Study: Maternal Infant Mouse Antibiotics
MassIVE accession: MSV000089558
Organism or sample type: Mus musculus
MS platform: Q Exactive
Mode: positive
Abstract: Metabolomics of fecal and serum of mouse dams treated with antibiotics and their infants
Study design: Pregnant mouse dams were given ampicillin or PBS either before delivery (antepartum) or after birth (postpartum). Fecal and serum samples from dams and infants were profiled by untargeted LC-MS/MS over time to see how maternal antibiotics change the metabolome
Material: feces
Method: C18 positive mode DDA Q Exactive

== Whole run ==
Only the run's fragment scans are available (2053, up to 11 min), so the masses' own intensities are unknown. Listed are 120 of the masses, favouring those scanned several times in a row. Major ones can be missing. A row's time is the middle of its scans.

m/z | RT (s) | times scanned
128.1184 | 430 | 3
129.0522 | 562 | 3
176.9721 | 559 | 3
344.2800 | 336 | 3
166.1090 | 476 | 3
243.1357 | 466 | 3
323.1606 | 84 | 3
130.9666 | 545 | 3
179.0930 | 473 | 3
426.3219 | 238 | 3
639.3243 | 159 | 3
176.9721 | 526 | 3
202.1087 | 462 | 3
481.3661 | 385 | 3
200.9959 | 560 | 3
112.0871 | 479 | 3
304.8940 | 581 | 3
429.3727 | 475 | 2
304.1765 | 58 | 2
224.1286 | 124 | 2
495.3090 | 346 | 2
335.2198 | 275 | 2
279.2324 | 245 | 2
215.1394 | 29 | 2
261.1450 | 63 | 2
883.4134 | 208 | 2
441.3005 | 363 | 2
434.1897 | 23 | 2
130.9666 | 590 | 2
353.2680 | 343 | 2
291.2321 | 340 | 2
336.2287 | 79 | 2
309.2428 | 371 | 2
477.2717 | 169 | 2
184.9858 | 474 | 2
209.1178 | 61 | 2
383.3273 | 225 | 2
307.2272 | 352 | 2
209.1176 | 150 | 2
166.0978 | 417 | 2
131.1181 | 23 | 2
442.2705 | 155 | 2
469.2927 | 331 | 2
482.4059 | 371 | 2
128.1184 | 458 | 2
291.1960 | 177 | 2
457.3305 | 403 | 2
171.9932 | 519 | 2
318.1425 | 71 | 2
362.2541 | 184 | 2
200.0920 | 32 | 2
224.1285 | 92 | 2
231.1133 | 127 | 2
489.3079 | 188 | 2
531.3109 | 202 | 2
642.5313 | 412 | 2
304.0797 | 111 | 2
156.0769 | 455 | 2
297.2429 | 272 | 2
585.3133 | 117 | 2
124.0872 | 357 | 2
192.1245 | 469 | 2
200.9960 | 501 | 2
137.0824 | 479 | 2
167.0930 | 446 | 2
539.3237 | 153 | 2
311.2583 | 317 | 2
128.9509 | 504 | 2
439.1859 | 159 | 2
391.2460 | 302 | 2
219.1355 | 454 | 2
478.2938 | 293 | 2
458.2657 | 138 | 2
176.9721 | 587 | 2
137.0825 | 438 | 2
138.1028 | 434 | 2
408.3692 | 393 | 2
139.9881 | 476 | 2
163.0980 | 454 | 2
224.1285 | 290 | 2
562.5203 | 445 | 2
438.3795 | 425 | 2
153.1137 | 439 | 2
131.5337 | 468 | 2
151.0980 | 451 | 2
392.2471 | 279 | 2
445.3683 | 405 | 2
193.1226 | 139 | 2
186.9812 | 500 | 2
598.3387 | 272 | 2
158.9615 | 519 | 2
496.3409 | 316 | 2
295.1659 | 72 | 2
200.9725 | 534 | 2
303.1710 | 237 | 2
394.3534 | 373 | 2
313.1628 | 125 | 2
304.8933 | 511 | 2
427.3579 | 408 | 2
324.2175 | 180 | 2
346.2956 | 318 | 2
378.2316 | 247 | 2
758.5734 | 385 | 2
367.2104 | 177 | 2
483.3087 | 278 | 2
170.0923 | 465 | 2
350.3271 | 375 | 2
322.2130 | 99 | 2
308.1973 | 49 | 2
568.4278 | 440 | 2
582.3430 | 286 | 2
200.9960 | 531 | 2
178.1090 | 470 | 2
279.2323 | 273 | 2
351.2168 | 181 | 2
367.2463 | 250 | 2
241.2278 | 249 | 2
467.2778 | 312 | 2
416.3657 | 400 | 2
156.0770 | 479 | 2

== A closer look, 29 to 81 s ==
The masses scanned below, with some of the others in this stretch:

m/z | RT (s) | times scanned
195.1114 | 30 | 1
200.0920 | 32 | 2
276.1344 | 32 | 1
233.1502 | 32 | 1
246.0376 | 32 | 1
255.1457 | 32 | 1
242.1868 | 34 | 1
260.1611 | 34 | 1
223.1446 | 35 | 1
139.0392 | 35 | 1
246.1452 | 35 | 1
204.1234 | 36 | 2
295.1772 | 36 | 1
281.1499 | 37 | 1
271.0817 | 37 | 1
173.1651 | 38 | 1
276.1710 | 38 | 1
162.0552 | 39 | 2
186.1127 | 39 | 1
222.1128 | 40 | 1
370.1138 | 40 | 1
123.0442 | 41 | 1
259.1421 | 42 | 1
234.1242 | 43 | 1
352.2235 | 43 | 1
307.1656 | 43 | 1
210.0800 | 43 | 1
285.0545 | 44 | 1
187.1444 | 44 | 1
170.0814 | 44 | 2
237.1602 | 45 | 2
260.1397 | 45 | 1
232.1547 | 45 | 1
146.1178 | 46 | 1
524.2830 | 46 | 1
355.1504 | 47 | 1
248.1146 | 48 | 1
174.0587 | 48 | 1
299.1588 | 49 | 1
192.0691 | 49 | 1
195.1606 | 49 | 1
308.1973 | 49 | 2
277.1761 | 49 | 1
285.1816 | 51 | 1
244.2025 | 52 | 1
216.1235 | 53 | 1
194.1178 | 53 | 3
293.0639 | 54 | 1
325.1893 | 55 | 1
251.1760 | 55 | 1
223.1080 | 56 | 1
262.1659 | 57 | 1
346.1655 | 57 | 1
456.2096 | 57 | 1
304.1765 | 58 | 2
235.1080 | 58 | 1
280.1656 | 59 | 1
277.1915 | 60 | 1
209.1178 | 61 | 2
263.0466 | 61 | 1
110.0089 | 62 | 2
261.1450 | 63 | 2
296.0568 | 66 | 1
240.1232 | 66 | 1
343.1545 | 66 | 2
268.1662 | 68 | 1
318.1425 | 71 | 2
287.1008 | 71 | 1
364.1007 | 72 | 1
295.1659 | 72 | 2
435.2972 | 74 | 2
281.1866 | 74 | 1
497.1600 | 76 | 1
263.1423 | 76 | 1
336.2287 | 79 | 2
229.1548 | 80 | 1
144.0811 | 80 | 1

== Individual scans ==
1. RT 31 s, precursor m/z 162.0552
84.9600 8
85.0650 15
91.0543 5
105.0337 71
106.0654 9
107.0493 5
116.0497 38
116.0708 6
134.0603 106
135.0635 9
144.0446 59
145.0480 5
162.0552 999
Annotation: Peaks explained: 144.0446 C9H6NO+, 134.0603 C8H8NO+, 116.0497 C8H6N+, 107.0493 C7H7O+, 106.0654 C7H8N+, 105.0337 C7H5O+. Composition C9H8NO2+; not identified further. (p = 1.00)

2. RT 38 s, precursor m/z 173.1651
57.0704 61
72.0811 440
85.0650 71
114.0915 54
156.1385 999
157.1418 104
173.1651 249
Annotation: Peaks explained: 156.1385 C9H18NO+, 114.0915 C6H12NO+, 85.0650 C5H9O+, 72.0811 C4H10N+, 57.0704 C4H9+. C9H21N2O+; most likely C9H20N2O as [M+H]+. No structure assigned. (p = 0.99) Likely class: Carboximidic acids and derivatives.

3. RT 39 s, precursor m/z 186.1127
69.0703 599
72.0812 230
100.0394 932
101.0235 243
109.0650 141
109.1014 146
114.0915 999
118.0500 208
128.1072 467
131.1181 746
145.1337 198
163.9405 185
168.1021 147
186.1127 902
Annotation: Fragment formulas: 128.1072 C7H14NO+, 114.0915 C6H12NO+, 100.0394 C4H6NO2+, 69.0703 C5H9+. Composition C9H16NO3+; not identified further. (p = 1.00)

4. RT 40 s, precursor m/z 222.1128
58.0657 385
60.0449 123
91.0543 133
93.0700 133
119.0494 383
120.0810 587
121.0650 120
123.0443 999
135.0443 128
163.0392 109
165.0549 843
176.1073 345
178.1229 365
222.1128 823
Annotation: Fragment formulas: 178.1229 C11H16NO+, 165.0549 C9H9O3+, 123.0443 C7H7O2+, 120.0810 C8H10N+, 119.0494 C8H7O+, 58.0657 C3H8N+. C12H16NO3+; most likely C12H15NO3 as [M+H]+. No structure assigned. (p = 0.94).
Chance of each structure for C12H15NO3 [M+H]+:
  2-(cyclopropylamino)-3-(4-hydroxyphenyl)propanoic acid, O=C(O)C(Cc1ccc(O)cc1)NC1CC1 0.32
  3-(4-hydroxyphenyl)-2-(prop-2-enylamino)propanoic acid, C=CCNC(Cc1ccc(O)cc1)C(=O)O 0.18
  not listed 0.50

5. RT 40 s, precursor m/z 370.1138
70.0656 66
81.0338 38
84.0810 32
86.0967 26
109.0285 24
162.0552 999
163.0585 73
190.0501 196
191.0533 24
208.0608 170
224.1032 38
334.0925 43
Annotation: Fragments: 208.0608 C10H10NO4+, 190.0501 C10H8NO3+, 162.0552 C9H8NO2+, 70.0656 C4H8N+. C16H20NO9+; most likely C16H19NO9 as [M+H]+. No structure assigned. (p = 0.96)

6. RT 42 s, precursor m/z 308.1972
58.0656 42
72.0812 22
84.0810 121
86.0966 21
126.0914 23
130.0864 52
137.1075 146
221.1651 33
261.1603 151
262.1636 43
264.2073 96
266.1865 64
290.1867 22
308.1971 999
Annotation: Peaks explained: 266.1865 C14H24N3O2+, 264.2073 C15H26N3O+, 261.1603 C15H21N2O2+, 137.1075 C8H13N2+, 130.0864 C6H12NO2+, 84.0810 C5H10N+. C16H26N3O3+; most likely C16H25N3O3 as [M+H]+. No structure assigned. (p = 0.70) Likely class: Carboxylic acids and derivatives.

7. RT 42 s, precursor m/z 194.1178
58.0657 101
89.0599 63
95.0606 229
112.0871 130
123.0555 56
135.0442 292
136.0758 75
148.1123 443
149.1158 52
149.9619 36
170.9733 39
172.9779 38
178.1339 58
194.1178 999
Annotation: C11H16NO2+; most likely C11H15NO2 as [M+H]+. No structure assigned. (p = 0.92).
Chance of each structure for C11H15NO2 [M+H]+:
  2-phenyl-2-(propylamino)acetic acid, CCCNC(C(=O)O)c1ccccc1 0.42
  not listed 0.58

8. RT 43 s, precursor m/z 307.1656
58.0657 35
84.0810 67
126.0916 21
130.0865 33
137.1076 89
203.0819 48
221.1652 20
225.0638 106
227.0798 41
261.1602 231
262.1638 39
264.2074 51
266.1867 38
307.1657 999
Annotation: Assigned product ions: 261.1602 C15H21N2O2+, 137.1076 C8H13N2+. Composition C16H23N2O4+; not identified further. (p = 0.98)

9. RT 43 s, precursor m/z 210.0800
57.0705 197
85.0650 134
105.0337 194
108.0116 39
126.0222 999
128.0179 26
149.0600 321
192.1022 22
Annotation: Assigned ions: 126.0222 C2H8NO3S+, 105.0337 C7H5O+, 85.0650 C5H9O+, 57.0705 C4H9+. C7H16NO4S+; most likely C7H15NO4S as [M+H]+. No structure assigned. (p = 0.96)

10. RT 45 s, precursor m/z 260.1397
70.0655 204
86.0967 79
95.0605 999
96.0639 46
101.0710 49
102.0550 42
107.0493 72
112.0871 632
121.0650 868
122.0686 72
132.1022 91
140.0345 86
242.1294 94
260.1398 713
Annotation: Fragments: 121.0650 C8H9O+, 112.0871 C5H10N3+, 95.0605 C5H7N2+, 70.0655 C4H8N+. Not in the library, but it fragments like FA 9:4 amide of histamine offset by +15.9949 = +O. Ion C14H18N3O2+, neutral C14H17N3O2. Treat the relationship as a lead only.

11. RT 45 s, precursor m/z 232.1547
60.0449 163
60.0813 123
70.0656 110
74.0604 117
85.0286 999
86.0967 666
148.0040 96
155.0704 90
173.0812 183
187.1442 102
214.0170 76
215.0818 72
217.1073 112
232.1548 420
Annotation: Lipid: CAR 4:0 (C11H21NO4, [M+H]+).

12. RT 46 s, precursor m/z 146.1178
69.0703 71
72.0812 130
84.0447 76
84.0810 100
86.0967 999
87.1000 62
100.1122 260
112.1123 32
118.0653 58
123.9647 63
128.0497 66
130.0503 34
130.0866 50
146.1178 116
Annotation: Peaks explained: 100.1122 C6H14N+, 86.0967 C5H12N+, 72.0812 C4H10N+. Composition C7H16NO2+; not identified further. (p = 1.00) Likely class: Carboxylic acids and derivatives.

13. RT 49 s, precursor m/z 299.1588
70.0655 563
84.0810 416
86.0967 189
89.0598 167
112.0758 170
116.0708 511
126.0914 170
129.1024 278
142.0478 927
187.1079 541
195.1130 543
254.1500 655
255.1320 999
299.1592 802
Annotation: C12H24N2NaO5+; most likely C12H24N2O5 as [M+Na]+. No structure assigned. This ion alone may not settle the call. (p = 0.80)

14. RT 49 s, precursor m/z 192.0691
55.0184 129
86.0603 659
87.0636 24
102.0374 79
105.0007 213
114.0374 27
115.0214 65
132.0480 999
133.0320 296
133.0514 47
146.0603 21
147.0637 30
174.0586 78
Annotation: Losses from the precursor: C2H4O2 to 132.0480. Assigned product ions: 133.0320 C5H9O2S+, 132.0480 C5H10NOS+, 86.0603 C4H8NO+. [M+H]+ of C7H13NO3S, probably 3-(2-acetamidoethylsulfanyl)propanoic acid, CC(=O)NCCSCCC(=O)O. (p = 0.73). Likely class: Carboxylic acids and derivatives.
Chance of each structure for C7H13NO3S [M+H]+:
  3-(2-acetamidoethylsulfanyl)propanoic acid, CC(=O)NCCSCCC(=O)O 0.73
  not listed 0.27

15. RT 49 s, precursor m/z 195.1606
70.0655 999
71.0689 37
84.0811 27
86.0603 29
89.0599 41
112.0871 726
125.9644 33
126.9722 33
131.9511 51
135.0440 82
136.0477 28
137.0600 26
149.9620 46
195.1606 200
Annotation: Tentative composition C10H19N4+. (p = 0.53)

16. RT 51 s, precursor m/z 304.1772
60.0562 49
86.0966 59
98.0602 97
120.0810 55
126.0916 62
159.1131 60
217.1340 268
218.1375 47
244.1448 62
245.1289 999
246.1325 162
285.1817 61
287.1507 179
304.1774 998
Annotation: Losses from the precursor: NH3 to 287.1507. Assigned ions: 245.1289 C14H17N2O2+, 217.1340 C13H17N2O+. Likely N=C(N)NCCCC1NC(=O)C(Cc2ccccc2)NC1=O or a close isomer (C15H21N5O2, [M+H]+). (p = 0.75) Likely class: Carboxylic acids and derivatives.

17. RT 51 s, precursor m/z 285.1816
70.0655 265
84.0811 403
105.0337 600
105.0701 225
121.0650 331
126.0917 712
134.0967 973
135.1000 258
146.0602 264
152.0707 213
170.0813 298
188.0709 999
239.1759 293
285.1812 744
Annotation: Losses from the precursor: CH2O2 to 239.1759. Peaks explained: 134.0967 C9H12N+, 126.0917 C7H12NO+, 105.0337 C7H5O+, 84.0811 C5H10N+. Composition C14H25N2O4+; not identified further. (p = 0.92)

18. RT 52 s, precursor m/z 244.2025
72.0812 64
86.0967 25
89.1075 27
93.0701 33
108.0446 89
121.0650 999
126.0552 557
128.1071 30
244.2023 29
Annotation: C12H26N3O2+; most likely C12H25N3O2 as [M+H]+. No structure assigned. A better scan would help confirm this. (p = 0.83).
Chance of each structure for C12H25N3O2 [M+H]+:
  CC(=O)NC(CC(C)C)C(=O)NCCCCN (in silico) 0.10
  CCC(C)C(NC(C)=O)C(=O)NCCCCN (in silico) 0.05
  not listed 0.85

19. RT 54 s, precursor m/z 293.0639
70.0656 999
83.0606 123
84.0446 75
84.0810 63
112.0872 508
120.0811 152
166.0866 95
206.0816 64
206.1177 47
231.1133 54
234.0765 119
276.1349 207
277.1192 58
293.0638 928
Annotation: By mass alone: 112.0872 C5H10N3+, 84.0810 C5H10N+, 84.0446 C4H6NO+, 83.0606 C4H7N2+, 70.0656 C4H8N+.

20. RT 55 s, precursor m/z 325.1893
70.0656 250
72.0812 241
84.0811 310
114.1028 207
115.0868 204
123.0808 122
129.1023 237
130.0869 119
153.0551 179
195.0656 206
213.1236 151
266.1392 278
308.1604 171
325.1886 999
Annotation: By mass alone: 129.1023 C6H13N2O+, 114.1028 C5H12N3+, 84.0811 C5H10N+, 72.0812 C4H10N+, 70.0656 C4H8N+. Candidate ion formulas, none certain: C18H26N2NaO2+, score 0.14.

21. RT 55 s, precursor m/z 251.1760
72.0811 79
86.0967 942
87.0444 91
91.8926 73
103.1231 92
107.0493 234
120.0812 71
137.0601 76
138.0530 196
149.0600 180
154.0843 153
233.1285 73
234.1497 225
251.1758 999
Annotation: Losses from the precursor: NH3 to 234.1497. Assigned ions: 234.1497 C14H20NO2+, 107.0493 C7H7O+, 86.0967 C5H12N+. C14H23N2O2+; most likely C14H22N2O2 as [M+H]+. No structure assigned. (p = 0.86).
Chance of each structure for C14H22N2O2 [M+H]+:
  NCCCCCNC(=O)CCc1ccc(O)cc1 (in silico) 0.22
  not listed 0.78

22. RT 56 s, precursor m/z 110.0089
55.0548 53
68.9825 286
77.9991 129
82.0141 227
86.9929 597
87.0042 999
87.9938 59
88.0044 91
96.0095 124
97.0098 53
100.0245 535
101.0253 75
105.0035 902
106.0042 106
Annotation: Reads as magnesium adduct ion (MgC3H4NO2+). (p = 0.96)

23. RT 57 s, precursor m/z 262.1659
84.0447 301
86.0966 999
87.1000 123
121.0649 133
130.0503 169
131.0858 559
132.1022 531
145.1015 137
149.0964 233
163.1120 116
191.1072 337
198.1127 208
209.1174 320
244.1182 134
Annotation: Tentative composition C12H24NO5+. A better scan would help confirm this. (p = 0.63)

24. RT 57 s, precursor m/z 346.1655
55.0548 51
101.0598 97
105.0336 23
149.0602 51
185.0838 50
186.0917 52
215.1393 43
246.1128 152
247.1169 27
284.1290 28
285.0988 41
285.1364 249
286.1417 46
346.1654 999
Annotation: Tentative composition C19H24NO5+. A better scan would help confirm this. (p = 0.72)

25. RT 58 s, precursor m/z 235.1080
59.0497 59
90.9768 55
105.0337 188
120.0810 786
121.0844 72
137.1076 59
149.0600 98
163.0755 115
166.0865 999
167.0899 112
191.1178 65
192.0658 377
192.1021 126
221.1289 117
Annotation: Losses from the precursor: HNCO to 192.1021. Tentative composition C12H15N2O3+. (p = 0.69)

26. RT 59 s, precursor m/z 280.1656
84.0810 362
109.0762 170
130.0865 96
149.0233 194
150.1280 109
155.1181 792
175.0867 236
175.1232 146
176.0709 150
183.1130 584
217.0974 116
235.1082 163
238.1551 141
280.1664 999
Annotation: Losses from the precursor: C2H2O to 238.1551, C2H7N to 235.1082. Tentative composition C14H22N3O3+. A better scan would help confirm this. (p = 0.77)

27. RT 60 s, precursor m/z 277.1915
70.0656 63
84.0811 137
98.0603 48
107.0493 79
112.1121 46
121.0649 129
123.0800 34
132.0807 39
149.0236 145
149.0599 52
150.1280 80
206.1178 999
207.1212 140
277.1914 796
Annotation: Assigned product ions: 206.1178 C12H16NO2+, 150.1280 C10H16N+, 121.0649 C8H9O+, 107.0493 C7H7O+, 84.0811 C5H10N+, 70.0656 C4H8N+. C16H25N2O2+; most likely C16H24N2O2 as [M+H]+. No structure assigned. (p = 0.81)

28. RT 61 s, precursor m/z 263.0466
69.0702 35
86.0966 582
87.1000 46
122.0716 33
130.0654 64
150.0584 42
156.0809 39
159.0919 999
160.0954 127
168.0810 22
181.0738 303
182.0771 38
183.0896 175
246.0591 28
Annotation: Losses from the precursor: SO3 to 183.0896. Peaks explained: 181.0738 C10H10N2Na+, 159.0919 C10H11N2+. C10H12N2NaO3S+; most likely C10H12N2O3S as [M+Na]+. No structure assigned. (p = 0.86)

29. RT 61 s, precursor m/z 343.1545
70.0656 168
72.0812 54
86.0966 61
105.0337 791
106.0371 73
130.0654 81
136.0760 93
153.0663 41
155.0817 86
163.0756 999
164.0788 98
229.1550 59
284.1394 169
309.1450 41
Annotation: By mass alone: 155.0817 C7H11N2O2+, 136.0760 C8H10NO+, 130.0654 C9H8N+, 86.0966 C5H12N+, 70.0656 C4H8N+.

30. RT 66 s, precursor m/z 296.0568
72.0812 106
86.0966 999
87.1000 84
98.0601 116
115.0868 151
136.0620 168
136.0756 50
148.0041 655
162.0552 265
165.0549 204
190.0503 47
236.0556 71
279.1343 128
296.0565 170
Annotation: Peaks explained: 165.0549 C9H9O3+, 162.0552 C9H8NO2+, 98.0601 C5H8NO+, 86.0966 C5H12N+. Tentative composition C11H15NNaO5S+. (p = 0.70)

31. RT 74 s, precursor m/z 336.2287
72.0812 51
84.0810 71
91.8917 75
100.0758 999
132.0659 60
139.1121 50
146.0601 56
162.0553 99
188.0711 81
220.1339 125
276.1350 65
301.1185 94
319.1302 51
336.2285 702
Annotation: Assigned product ions: 220.1339 C13H18NO2+, 162.0553 C9H8NO2+, 100.0758 C5H10NO+, 84.0810 C5H10N+. C18H30N3O3+; most likely C18H29N3O3 as [M+H]+. No structure assigned. (p = 0.85)

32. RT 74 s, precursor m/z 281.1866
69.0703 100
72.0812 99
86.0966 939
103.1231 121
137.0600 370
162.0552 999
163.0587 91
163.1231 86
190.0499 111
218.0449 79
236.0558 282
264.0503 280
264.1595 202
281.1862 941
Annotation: Losses from the precursor: NH3 to 264.1595. Assigned ions: 137.0600 C8H9O2+, 86.0966 C5H12N+. C15H25N2O3+; most likely C15H24N2O3 as [M+H]+. No structure assigned. (p = 0.96). Likely class: Phenols.
Chance of each structure for C15H24N2O3 [M+H]+:
  COc1cc(CCC(=O)NCCCCCN)ccc1O (in silico) 0.19
  not listed 0.81

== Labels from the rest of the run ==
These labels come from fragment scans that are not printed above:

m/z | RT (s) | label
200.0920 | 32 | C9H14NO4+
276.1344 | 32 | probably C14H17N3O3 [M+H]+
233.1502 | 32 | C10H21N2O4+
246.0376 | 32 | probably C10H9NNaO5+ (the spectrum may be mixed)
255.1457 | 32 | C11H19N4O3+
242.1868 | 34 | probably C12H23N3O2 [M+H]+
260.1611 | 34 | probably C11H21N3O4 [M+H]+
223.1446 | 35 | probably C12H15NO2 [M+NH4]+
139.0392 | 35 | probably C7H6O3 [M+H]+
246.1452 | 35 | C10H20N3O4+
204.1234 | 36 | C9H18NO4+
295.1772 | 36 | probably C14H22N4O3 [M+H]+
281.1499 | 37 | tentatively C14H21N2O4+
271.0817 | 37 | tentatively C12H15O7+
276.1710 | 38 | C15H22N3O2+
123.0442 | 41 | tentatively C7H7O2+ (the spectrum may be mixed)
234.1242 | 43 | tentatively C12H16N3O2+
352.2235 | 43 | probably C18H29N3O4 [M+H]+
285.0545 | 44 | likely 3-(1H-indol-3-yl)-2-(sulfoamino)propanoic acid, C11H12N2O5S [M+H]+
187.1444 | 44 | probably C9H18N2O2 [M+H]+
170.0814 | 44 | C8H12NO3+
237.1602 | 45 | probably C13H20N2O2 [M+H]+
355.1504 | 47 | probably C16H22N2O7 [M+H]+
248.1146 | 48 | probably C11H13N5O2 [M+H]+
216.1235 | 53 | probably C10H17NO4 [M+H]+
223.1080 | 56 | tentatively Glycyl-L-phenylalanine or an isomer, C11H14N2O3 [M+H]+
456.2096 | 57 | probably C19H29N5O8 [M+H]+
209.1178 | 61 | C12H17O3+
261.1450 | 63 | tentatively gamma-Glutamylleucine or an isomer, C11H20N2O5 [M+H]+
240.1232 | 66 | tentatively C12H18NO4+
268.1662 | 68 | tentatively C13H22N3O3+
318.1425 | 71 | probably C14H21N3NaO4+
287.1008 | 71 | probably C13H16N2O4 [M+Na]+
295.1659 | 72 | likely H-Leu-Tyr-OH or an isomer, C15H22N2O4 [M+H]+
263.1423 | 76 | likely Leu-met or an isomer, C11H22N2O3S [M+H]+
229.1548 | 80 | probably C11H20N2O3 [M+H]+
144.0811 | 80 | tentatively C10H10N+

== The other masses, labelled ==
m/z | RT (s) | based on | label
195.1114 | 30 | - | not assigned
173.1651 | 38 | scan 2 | probably C9H20N2O [M+H]+
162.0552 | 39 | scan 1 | C9H8NO2+
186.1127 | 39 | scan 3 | C9H16NO3+
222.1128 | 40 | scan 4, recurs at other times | probably C12H15NO3 [M+H]+ (perhaps background, or a peak's tail)
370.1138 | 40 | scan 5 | probably C16H19NO9 [M+H]+
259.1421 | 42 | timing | probably [M+Na]+ of the molecule that gives 237.1602 (C13H20N2O2)
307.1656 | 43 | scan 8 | C16H23N2O4+
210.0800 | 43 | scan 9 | probably C7H15NO4S [M+H]+
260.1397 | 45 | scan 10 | C14H18N3O2+
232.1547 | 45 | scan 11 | CAR 4:0, C11H21NO4 [M+H]+
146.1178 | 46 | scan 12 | C7H16NO2+
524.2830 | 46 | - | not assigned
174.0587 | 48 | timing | probably [M+H-H2O]+ of the molecule that gives 192.0691 (likely 3-(2-acetamidoethylsulfanyl)propanoic acid)
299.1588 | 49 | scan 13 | probably C12H24N2O5 [M+Na]+
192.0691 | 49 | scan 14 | likely 3-(2-acetamidoethylsulfanyl)propanoic acid, C7H13NO3S [M+H]+
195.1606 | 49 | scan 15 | tentatively C10H19N4+
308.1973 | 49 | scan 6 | probably C16H25N3O3 [M+H]+
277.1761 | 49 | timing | probably [M+H]+ of the molecule that gives 299.1588 (C12H24N2O5)
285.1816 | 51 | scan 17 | C14H25N2O4+
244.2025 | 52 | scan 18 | probably C12H25N3O2 [M+H]+
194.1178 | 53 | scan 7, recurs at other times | probably C11H15NO2 [M+H]+ (perhaps background, or a peak's tail)
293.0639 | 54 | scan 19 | not assigned
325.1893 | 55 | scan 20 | not assigned
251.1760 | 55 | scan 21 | probably C14H22N2O2 [M+H]+
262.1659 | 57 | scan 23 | tentatively C12H24NO5+
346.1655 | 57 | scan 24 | tentatively C19H24NO5+
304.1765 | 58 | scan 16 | likely N=C(N)NCCCC1NC(=O)C(Cc2ccccc2)NC1=O or an isomer, C15H21N5O2 [M+H]+
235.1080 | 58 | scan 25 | tentatively C12H15N2O3+
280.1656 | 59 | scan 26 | tentatively C14H22N3O3+
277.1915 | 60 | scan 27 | probably C16H24N2O2 [M+H]+
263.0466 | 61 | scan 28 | probably C10H12N2O3S [M+Na]+
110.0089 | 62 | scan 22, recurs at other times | probably a magnesium adduct ion (perhaps background, or a peak's tail)
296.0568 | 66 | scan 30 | tentatively C11H15NNaO5S+
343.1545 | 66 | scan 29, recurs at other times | not assigned (perhaps background, or a peak's tail)
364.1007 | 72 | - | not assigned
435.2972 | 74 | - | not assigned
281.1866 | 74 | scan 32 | probably C15H24N2O3 [M+H]+
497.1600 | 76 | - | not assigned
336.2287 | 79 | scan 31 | probably C18H29N3O3 [M+H]+

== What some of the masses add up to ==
- At 45 s, 2 masses probably come from one molecule, C13H20N2O2: 237.1602 [M+H]+ and 259.1421 [M+Na]+.
- At 49 s, 2 masses probably come from one molecule, C12H24N2O5: 299.1588 [M+Na]+ and 277.1761 [M+H]+.
- At 49 s, 2 masses probably come from one molecule, likely 3-(2-acetamidoethylsulfanyl)propanoic acid (C7H13NO3S): 192.0691 [M+H]+ and 174.0587 [M+H-H2O]+.